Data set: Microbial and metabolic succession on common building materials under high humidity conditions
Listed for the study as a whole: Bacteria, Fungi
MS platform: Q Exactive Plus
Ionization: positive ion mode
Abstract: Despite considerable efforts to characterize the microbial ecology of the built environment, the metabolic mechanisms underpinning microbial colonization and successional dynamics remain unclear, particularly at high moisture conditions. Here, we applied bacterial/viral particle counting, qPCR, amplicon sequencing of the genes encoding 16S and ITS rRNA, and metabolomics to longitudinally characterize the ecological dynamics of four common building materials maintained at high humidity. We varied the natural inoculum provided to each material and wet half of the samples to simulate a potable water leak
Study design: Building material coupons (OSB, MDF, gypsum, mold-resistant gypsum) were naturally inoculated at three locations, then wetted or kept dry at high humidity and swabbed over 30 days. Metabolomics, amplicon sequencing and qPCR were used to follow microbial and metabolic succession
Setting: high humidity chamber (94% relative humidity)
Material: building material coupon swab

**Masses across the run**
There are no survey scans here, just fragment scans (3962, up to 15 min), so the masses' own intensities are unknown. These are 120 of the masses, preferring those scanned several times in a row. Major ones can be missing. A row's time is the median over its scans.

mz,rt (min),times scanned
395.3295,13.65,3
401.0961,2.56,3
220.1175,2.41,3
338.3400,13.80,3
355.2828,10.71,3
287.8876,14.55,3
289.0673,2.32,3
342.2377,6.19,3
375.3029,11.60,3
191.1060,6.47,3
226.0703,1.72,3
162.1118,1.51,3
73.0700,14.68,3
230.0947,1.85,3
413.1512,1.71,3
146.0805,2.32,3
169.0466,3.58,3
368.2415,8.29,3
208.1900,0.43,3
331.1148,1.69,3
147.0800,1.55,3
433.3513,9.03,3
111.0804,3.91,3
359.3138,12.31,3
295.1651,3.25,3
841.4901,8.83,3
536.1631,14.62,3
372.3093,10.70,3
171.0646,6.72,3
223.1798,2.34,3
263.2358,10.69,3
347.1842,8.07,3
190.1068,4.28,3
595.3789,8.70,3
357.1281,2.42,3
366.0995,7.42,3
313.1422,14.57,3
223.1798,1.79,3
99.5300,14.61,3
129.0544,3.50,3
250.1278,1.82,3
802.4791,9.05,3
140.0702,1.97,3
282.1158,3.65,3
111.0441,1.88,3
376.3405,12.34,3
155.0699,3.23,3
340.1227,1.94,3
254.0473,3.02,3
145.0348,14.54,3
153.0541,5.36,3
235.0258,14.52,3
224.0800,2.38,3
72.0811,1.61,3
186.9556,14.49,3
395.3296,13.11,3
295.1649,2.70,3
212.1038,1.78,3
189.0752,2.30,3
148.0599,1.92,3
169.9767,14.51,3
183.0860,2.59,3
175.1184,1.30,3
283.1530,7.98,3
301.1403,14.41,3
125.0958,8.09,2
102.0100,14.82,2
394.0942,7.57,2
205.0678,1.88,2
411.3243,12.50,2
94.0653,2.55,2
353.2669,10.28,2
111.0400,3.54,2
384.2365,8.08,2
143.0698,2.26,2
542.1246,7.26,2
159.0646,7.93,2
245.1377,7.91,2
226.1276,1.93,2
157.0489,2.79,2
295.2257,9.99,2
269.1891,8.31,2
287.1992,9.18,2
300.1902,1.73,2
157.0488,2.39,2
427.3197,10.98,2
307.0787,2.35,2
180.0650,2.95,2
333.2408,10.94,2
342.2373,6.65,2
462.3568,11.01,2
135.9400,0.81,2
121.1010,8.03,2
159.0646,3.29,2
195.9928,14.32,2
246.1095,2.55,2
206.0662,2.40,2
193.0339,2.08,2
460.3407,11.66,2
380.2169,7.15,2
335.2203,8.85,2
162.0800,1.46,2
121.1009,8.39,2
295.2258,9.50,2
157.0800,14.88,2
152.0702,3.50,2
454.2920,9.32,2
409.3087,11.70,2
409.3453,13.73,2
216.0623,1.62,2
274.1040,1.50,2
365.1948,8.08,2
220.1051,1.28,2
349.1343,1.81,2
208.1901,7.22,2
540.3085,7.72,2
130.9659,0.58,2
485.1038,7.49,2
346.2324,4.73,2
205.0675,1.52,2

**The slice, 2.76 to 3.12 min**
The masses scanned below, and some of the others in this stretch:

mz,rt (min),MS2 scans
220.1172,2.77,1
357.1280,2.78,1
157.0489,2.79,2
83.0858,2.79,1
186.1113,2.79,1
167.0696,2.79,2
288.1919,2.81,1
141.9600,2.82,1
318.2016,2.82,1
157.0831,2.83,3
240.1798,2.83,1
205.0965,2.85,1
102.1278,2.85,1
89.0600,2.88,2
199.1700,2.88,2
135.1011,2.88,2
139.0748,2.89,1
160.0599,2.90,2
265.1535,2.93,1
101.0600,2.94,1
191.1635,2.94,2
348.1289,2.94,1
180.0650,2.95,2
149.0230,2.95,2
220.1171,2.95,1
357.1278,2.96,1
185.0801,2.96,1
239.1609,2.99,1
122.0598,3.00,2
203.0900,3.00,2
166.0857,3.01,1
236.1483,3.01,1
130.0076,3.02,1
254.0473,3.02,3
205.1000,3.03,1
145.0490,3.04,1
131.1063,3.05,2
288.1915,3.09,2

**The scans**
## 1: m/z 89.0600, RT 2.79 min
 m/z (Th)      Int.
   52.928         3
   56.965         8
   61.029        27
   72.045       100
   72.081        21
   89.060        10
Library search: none. No confident formula. Neutral losses: C2H4 to 61.029. Small ions: 61.029 C2H5O2+.

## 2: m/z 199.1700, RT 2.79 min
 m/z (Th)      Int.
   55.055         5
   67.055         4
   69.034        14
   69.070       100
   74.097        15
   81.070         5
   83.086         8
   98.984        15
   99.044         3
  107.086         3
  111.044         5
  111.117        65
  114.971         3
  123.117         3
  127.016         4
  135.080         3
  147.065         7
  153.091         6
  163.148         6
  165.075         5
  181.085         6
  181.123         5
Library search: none. No confident formula. Small ions: 111.117 C8H15+, 83.086 C6H11+, 81.070 C6H9+, 69.070 C5H9+, 69.034 C4H5O+, 55.055 C4H7+.

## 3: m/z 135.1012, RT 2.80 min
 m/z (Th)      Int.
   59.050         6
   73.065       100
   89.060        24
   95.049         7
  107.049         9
[M+H]+ of C6H14O3, probably 2-(2-Ethoxyethoxy)ethanol, CCOCCOCCO. Class: Organooxygen compounds.
Annotated peaks: 59.050: C3H7O+ (loss of C3H8O2) | 73.065: C4H9O+ (loss of C2H6O2) | 89.060: C4H9O2+ (loss of C2H6O)
Possible structures for C6H14O3 [M+H]+ (probability): 2-(2-Ethoxyethoxy)ethanol, CCOCCOCCO (80%) | none of these (20%)

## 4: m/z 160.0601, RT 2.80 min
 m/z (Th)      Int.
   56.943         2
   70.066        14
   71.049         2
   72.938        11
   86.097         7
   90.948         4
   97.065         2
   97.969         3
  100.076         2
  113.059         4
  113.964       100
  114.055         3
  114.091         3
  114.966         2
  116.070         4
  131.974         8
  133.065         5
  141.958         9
Tentative composition C6H10NO4+. This spectrum alone may not be enough to confirm it. Some main peaks are unassigned, so the spectrum may be mixed.

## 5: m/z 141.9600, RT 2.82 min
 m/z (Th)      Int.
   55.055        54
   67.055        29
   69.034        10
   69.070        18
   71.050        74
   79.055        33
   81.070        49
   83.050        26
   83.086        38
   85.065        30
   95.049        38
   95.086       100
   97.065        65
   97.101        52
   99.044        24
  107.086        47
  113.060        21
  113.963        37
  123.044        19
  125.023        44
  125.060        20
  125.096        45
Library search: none. No confident formula.

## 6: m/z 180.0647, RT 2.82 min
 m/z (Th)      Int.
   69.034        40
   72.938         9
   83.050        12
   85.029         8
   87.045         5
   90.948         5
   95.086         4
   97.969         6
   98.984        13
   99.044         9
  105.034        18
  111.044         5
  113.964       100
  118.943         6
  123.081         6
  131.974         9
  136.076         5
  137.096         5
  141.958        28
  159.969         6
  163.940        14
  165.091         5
Tentative composition C9H10NO3+. Some main peaks are unassigned, so the spectrum may be mixed.

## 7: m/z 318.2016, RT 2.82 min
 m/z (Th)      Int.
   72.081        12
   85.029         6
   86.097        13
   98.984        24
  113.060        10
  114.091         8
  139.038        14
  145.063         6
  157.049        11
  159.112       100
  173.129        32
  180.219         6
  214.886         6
Tentative composition C14H28N3O5+. This scan alone may not settle the call.
Annotated peaks: 72.081: C4H10N+ | 85.029: C4H5O2+ | 86.097: C5H12N+ | 113.060: C6H9O2+ | 114.091: C6H12NO+ | 139.038: C7H7O3+ | 157.049: C7H9O4+ | 159.112: C7H15N2O2+ | 173.129: C8H17N2O2+
Possible structures for C14H27N3O5 [M+H]+ (probability): Ser-Val-Leu, CC(C)CC(NC(=O)C(NC(=O)C(N)CO)C(C)C)C(=O)O (9%) | Ser-Val-Ile, CCC(C)C(NC(=O)C(NC(=O)C(N)CO)C(C)C)C(=O)O (7%) | none of these (84%)

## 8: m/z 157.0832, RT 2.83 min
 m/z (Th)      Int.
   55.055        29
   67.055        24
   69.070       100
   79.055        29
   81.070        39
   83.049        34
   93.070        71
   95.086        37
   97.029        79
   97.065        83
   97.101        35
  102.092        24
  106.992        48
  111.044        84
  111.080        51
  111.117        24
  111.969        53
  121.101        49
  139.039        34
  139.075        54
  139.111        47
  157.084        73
Tentative composition C6H14NaO3+. This scan alone may not settle the call. Some main peaks are unassigned, so the spectrum may be mixed.

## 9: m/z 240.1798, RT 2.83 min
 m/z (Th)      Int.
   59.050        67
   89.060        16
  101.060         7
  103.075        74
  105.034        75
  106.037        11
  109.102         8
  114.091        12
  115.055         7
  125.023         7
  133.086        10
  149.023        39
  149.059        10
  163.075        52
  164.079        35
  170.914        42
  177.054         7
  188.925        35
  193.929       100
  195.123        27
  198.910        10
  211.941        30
The ion is C10H26NO5+. Some main peaks are unassigned, so the spectrum may be mixed.

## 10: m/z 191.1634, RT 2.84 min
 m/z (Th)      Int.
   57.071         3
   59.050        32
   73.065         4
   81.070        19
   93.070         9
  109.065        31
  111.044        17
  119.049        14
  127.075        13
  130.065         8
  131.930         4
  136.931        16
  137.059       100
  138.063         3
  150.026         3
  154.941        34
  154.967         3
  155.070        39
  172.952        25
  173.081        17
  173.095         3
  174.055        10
Tentative composition C10H23O3+. This scan alone may not settle the call. Some main peaks are unassigned, so the spectrum may be mixed.

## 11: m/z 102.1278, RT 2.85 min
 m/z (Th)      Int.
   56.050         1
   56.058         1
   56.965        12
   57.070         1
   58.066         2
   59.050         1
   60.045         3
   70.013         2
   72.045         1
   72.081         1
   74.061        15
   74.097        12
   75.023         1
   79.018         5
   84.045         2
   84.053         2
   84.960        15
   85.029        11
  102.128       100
The ion is C6H16N+.

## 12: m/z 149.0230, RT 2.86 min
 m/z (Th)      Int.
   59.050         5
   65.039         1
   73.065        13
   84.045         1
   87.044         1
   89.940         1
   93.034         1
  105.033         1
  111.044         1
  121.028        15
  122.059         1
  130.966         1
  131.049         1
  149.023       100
The ion is C8H5O3+.

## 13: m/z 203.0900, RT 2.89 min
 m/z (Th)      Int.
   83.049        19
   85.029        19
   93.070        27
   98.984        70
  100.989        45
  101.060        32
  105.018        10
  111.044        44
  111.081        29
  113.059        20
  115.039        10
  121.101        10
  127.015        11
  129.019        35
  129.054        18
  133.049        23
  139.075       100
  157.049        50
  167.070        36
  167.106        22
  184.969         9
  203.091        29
Ion C9H15O5+, likely [M+H]+ of C9H14O5; structure open. This scan alone may not settle the call.
Annotated peaks: 83.049: C5H7O+ | 85.029: C4H5O2+ | 93.070: C7H9+ | 101.060: C5H9O2+ | 105.018: C3H5O4+ (loss of C6H10O) | 111.044: C6H7O2+ (loss of C3H8O3) | 111.081: C7H11O+ (loss of C2H4O4) | 113.059: C6H9O2+ (loss of C3H6O3) | 115.039: C5H7O3+ (loss of C4H8O2) | 129.019: C5H5O4+ (loss of C4H10O) | 129.054: C6H9O3+ (loss of C3H6O2) | 133.049: C5H9O4+ (loss of C4H6O) | 139.075: C8H11O2+ (loss of CH2O2 + H2O) | 157.049: C7H9O4+ (loss of C2H6O) | 167.070: C9H11O3+ (loss of 2 H2O) | 203.091: precursor

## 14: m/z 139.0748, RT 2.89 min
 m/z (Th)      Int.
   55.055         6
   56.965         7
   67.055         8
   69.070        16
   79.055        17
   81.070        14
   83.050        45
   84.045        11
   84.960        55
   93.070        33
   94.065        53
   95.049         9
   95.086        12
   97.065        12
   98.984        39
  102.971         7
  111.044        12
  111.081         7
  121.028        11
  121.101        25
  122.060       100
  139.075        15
The ion is C8H11O2+. Some main peaks are unassigned, so the spectrum may be mixed.

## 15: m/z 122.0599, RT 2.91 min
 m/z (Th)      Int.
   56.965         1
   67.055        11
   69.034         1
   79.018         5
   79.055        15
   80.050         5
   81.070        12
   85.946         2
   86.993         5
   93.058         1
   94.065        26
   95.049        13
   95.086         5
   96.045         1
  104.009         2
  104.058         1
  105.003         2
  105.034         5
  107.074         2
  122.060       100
The ion is C7H8NO+.
Annotated peaks: 67.055: C5H7+ (loss of C2HNO) | 69.034: C4H5O+ (loss of C3H3N) | 79.018: C5H3O+ (loss of C2H5N) | 79.055: C6H7+ (loss of HNCO) | 80.050: C5H6N+ (loss of C2H2O) | 94.065: C6H8N+ (loss of CO) | 95.049: C6H7O+ (loss of HCN) | 96.045: C5H6NO+ (loss of C2H2) | 105.034: C7H5O+ (loss of NH3) | 122.060: precursor

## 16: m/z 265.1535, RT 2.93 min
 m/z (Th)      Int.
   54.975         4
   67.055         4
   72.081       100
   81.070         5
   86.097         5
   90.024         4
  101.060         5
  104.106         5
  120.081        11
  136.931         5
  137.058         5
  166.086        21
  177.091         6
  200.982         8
Likely Valylphenylalanine, CC(C)C(N)C(=O)NC(Cc1ccccc1)C(=O)O or a close isomer (C14H20N2O3, [M+H]+). Class: Carboxylic acids and derivatives.
Annotated peaks: 67.055: C5H7+ | 72.081: C4H10N+ | 81.070: C6H9+ | 86.097: C5H12N+ | 101.060: C5H9O2+ | 120.081: C8H10N+ | 166.086: C9H12NO2+ (loss of C5H9NO) | 177.091: C11H13O2+ (loss of C3H8N2O)

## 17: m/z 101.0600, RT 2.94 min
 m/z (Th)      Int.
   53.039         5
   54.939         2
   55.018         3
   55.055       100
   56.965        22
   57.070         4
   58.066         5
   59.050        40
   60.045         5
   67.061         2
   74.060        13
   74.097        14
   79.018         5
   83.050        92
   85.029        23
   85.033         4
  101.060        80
Ion C5H9O2+, likely [M+H]+ of C5H8O2; structure open.
Annotated peaks: 53.039: C4H5+ (loss of CH4O2) | 55.055: C4H7+ (loss of CH2O2) | 57.070: C4H9+ (loss of CO2) | 59.050: C3H7O+ (loss of C2H2O) | 83.050: C5H7O+ (loss of H2O) | 85.029: C4H5O2+ (loss of CH4) | 101.060: precursor
Possible structures for C5H8O2 [M+H]+ (probability): Acetylacetone, CC(=O)CC(C)=O (35%) | 4-Oxopentanal, CC(=O)CCC=O (10%) | Glutaraldehyde, O=CCCCC=O (9%) | none of these (46%)

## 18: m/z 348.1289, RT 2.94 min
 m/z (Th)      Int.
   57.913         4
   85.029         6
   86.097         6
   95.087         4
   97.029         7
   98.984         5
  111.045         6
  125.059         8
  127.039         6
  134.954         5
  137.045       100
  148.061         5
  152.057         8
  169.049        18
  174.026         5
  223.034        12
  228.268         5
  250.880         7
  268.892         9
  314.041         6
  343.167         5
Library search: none. Ranked ion formulas (unconfirmed): C15H26NO4S2+ 0.15. Small ions: 127.039 C6H7O3+, 125.059 C7H9O2+, 97.029 C5H5O2+, 85.029 C4H5O2+.

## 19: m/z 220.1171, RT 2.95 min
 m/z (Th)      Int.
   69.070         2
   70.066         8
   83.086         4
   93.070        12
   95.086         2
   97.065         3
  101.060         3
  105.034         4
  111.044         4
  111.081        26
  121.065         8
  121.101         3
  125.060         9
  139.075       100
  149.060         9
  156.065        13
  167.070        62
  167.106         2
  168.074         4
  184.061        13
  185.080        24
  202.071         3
Elutes with scan 13, and together they fit one molecule, C9H14O5, as [M+H]+ there and [M+NH4]+ here. That would make the ion C9H18NO5+.
Annotated peaks: 83.086: C6H11+ | 93.070: C7H9+ | 111.044: C6H7O2+ | 111.081: C7H11O+ | 121.065: C8H9O+ | 125.060: C7H9O2+ | 139.075: C8H11O2+ | 149.060: C9H9O2+ | 156.065: C7H10NO3+ | 167.070: C9H11O3+ (loss of 2 H2O + NH3) | 185.080: C9H13O4+ (loss of H2O + NH3)

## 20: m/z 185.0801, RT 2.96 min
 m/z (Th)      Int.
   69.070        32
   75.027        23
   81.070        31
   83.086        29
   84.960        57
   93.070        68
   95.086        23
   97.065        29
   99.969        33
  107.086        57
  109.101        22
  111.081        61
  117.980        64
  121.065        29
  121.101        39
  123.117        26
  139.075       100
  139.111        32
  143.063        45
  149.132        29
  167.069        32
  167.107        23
Appears at about the same time as scan 13, and together they fit one molecule, C9H14O5, as [M+H]+ there and [M+H-H2O]+ here. The ion is then C9H13O4+.
Annotated peaks: 69.070: C5H9+ | 81.070: C6H9+ | 83.086: C6H11+ | 93.070: C7H9+ (loss of C2H4O4) | 95.086: C7H11+ (loss of C2H2O4) | 97.065: C6H9O+ (loss of C3H4O3) | 107.086: C8H11+ (loss of CH2O4) | 111.081: C7H11O+ (loss of C2H2O3) | 121.065: C8H9O+ (loss of CH2O2 + H2O) | 139.075: C8H11O2+ (loss of CH2O2) | 167.069: C9H11O3+ (loss of H2O)

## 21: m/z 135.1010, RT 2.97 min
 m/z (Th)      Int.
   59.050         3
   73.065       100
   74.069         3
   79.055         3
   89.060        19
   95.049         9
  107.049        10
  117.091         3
[M+H]+ of C6H14O3, probably 2-(2-Ethoxyethoxy)ethanol, CCOCCOCCO. Class: Organooxygen compounds.
Annotated peaks: 73.065: C4H9O+ (loss of C2H6O2) | 89.060: C4H9O2+ (loss of C2H6O)
Possible structures for C6H14O3 [M+H]+ (probability): 2-(2-Ethoxyethoxy)ethanol, CCOCCOCCO (80%) | none of these (20%)

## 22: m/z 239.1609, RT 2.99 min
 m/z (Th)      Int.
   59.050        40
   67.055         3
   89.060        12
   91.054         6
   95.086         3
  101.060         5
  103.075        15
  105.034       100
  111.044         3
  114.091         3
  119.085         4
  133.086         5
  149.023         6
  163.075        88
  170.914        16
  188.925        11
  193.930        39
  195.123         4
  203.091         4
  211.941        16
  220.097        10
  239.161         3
Tentative composition C12H24NaO3+. This ion alone may not settle the call. Some main peaks are unassigned, so the spectrum may be mixed.

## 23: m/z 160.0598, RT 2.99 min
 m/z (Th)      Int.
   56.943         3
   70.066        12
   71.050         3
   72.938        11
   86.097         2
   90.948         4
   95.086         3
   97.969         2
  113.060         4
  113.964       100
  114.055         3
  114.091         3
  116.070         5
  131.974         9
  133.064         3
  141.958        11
Tentative composition C6H10NO4+. This spectrum alone may not be enough to confirm it. Some main peaks are unassigned, so the spectrum may be mixed.

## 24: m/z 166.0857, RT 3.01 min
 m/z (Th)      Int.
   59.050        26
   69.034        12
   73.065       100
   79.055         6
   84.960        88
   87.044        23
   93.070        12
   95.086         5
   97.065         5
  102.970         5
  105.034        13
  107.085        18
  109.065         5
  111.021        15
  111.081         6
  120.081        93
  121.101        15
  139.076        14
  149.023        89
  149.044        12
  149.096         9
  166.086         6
[M+H]+ of C9H11NO2, probably Phenylalanine, NC(Cc1ccccc1)C(=O)O.
Annotated peaks: 59.050: C3H7O+ | 69.034: C4H5O+ (loss of C5H7NO) | 73.065: C4H9O+ (loss of C5H3NO) | 79.055: C6H7+ (loss of C3H5NO2) | 87.044: C4H7O2+ (loss of C5H5N) | 93.070: C7H9+ (loss of C2H3NO2) | 95.086: C7H11+ (loss of C2HNO2) | 97.065: C6H9O+ (loss of C3H3NO) | 105.034: C7H5O+ (loss of C2H7NO) | 107.085: C8H11+ (loss of CHNO2) | 109.065: C7H9O+ (loss of C2H3NO) | 111.081: C7H11O+ (loss of C2HNO) | 120.081: C8H10N+ phenylalanine immonium | 139.076: C8H11O2+ (loss of HCN) | 166.086: precursor
Possible structures for C9H11NO2 [M+H]+ (probability): Phenylalanine, NC(Cc1ccccc1)C(=O)O (84%) | none of these (16%)

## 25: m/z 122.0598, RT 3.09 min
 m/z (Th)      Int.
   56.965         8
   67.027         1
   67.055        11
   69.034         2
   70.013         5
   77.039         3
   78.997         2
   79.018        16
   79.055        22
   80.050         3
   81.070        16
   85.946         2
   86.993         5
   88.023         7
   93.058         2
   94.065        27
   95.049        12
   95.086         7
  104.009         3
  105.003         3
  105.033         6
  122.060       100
The ion is C7H8NO+.
Annotated peaks: 67.055: C5H7+ (loss of C2HNO) | 69.034: C4H5O+ (loss of C3H3N) | 77.039: C6H5+ (loss of CH3NO) | 79.018: C5H3O+ (loss of C2H5N) | 79.055: C6H7+ (loss of HNCO) | 80.050: C5H6N+ (loss of C2H2O) | 94.065: C6H8N+ (loss of CO) | 95.049: C6H7O+ (loss of HCN) | 105.033: C7H5O+ (loss of NH3) | 122.060: precursor
Possible structures (probability): Benzamide, NC(=O)c1ccccc1 as [M+H]+ (17%) | Gabaculine, NC1C=CC=C(C(=O)O)C1 as [M+H-H2O]+ (7%) | NC=C1C=CC=CC1=O as [M+H]+ (3%) | 6-aminocyclohexa-1,3-diene-1-carboxylic acid, NC1CC=CC=C1C(=O)O as [M+H-H2O]+ (3%) | none of these (70%)

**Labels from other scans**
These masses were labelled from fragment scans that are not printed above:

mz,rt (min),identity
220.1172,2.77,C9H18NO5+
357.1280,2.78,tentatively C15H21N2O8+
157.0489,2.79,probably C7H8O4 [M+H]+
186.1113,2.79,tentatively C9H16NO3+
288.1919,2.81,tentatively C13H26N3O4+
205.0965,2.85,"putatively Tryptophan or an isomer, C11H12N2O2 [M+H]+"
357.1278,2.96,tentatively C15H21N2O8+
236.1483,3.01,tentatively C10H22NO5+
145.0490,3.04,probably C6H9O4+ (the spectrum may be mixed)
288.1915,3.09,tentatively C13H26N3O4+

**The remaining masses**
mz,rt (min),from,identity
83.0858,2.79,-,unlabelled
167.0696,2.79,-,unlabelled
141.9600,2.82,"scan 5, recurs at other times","unlabelled (perhaps background, or a peak's tail)"
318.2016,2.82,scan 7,tentatively C14H28N3O5+
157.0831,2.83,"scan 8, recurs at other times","tentatively C6H14NaO3+ (the spectrum may be mixed) (perhaps background, or a peak's tail)"
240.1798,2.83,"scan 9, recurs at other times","probably C10H26NO5+ (the spectrum may be mixed) (perhaps background, or a peak's tail)"
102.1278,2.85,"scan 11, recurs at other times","probably C6H16N+ (perhaps background, or a peak's tail)"
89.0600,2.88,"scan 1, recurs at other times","unlabelled (perhaps background, or a peak's tail)"
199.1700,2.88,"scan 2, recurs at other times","unlabelled (perhaps background, or a peak's tail)"
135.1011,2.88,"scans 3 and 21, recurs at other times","likely 2-(2-Ethoxyethoxy)ethanol, C6H14O3 [M+H]+, usually a lab contaminant (perhaps background, or a peak's tail)"
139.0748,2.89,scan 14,probably C8H11O2+ (the spectrum may be mixed)
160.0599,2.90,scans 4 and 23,tentatively C6H10NO4+ (the spectrum may be mixed)
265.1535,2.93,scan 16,"likely Valylphenylalanine or an isomer, C14H20N2O3 [M+H]+"
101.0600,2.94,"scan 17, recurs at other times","probably C5H8O2 [M+H]+ (perhaps background, or a peak's tail)"
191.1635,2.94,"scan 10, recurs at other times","tentatively C10H23O3+ (the spectrum may be mixed) (perhaps background, or a peak's tail)"
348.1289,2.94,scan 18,unlabelled
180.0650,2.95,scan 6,tentatively C9H10NO3+ (the spectrum may be mixed)
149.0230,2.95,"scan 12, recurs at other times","probably C8H5O3+ (perhaps background, or a peak's tail)"
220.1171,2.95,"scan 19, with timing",probably [M+NH4]+ of the molecule that gives 203.0900 (C9H14O5)
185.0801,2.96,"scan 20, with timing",probably [M+H-H2O]+ of the molecule that gives 203.0900 (C9H14O5)
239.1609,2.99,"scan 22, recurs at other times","tentatively C12H24NaO3+ (the spectrum may be mixed) (perhaps background, or a peak's tail)"
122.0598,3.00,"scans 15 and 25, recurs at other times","C7H8NO+ (perhaps background, or a peak's tail)"
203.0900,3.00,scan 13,probably C9H14O5 [M+H]+
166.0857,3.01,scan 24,"likely Phenylalanine, C9H11NO2 [M+H]+"
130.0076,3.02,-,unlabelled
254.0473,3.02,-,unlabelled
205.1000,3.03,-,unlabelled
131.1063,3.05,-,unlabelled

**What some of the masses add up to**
- At 3.00 min, 3 masses probably come from one molecule, C9H14O5: 203.0900 [M+H]+, 220.1171 [M+NH4]+ and 185.0801 [M+H-H2O]+.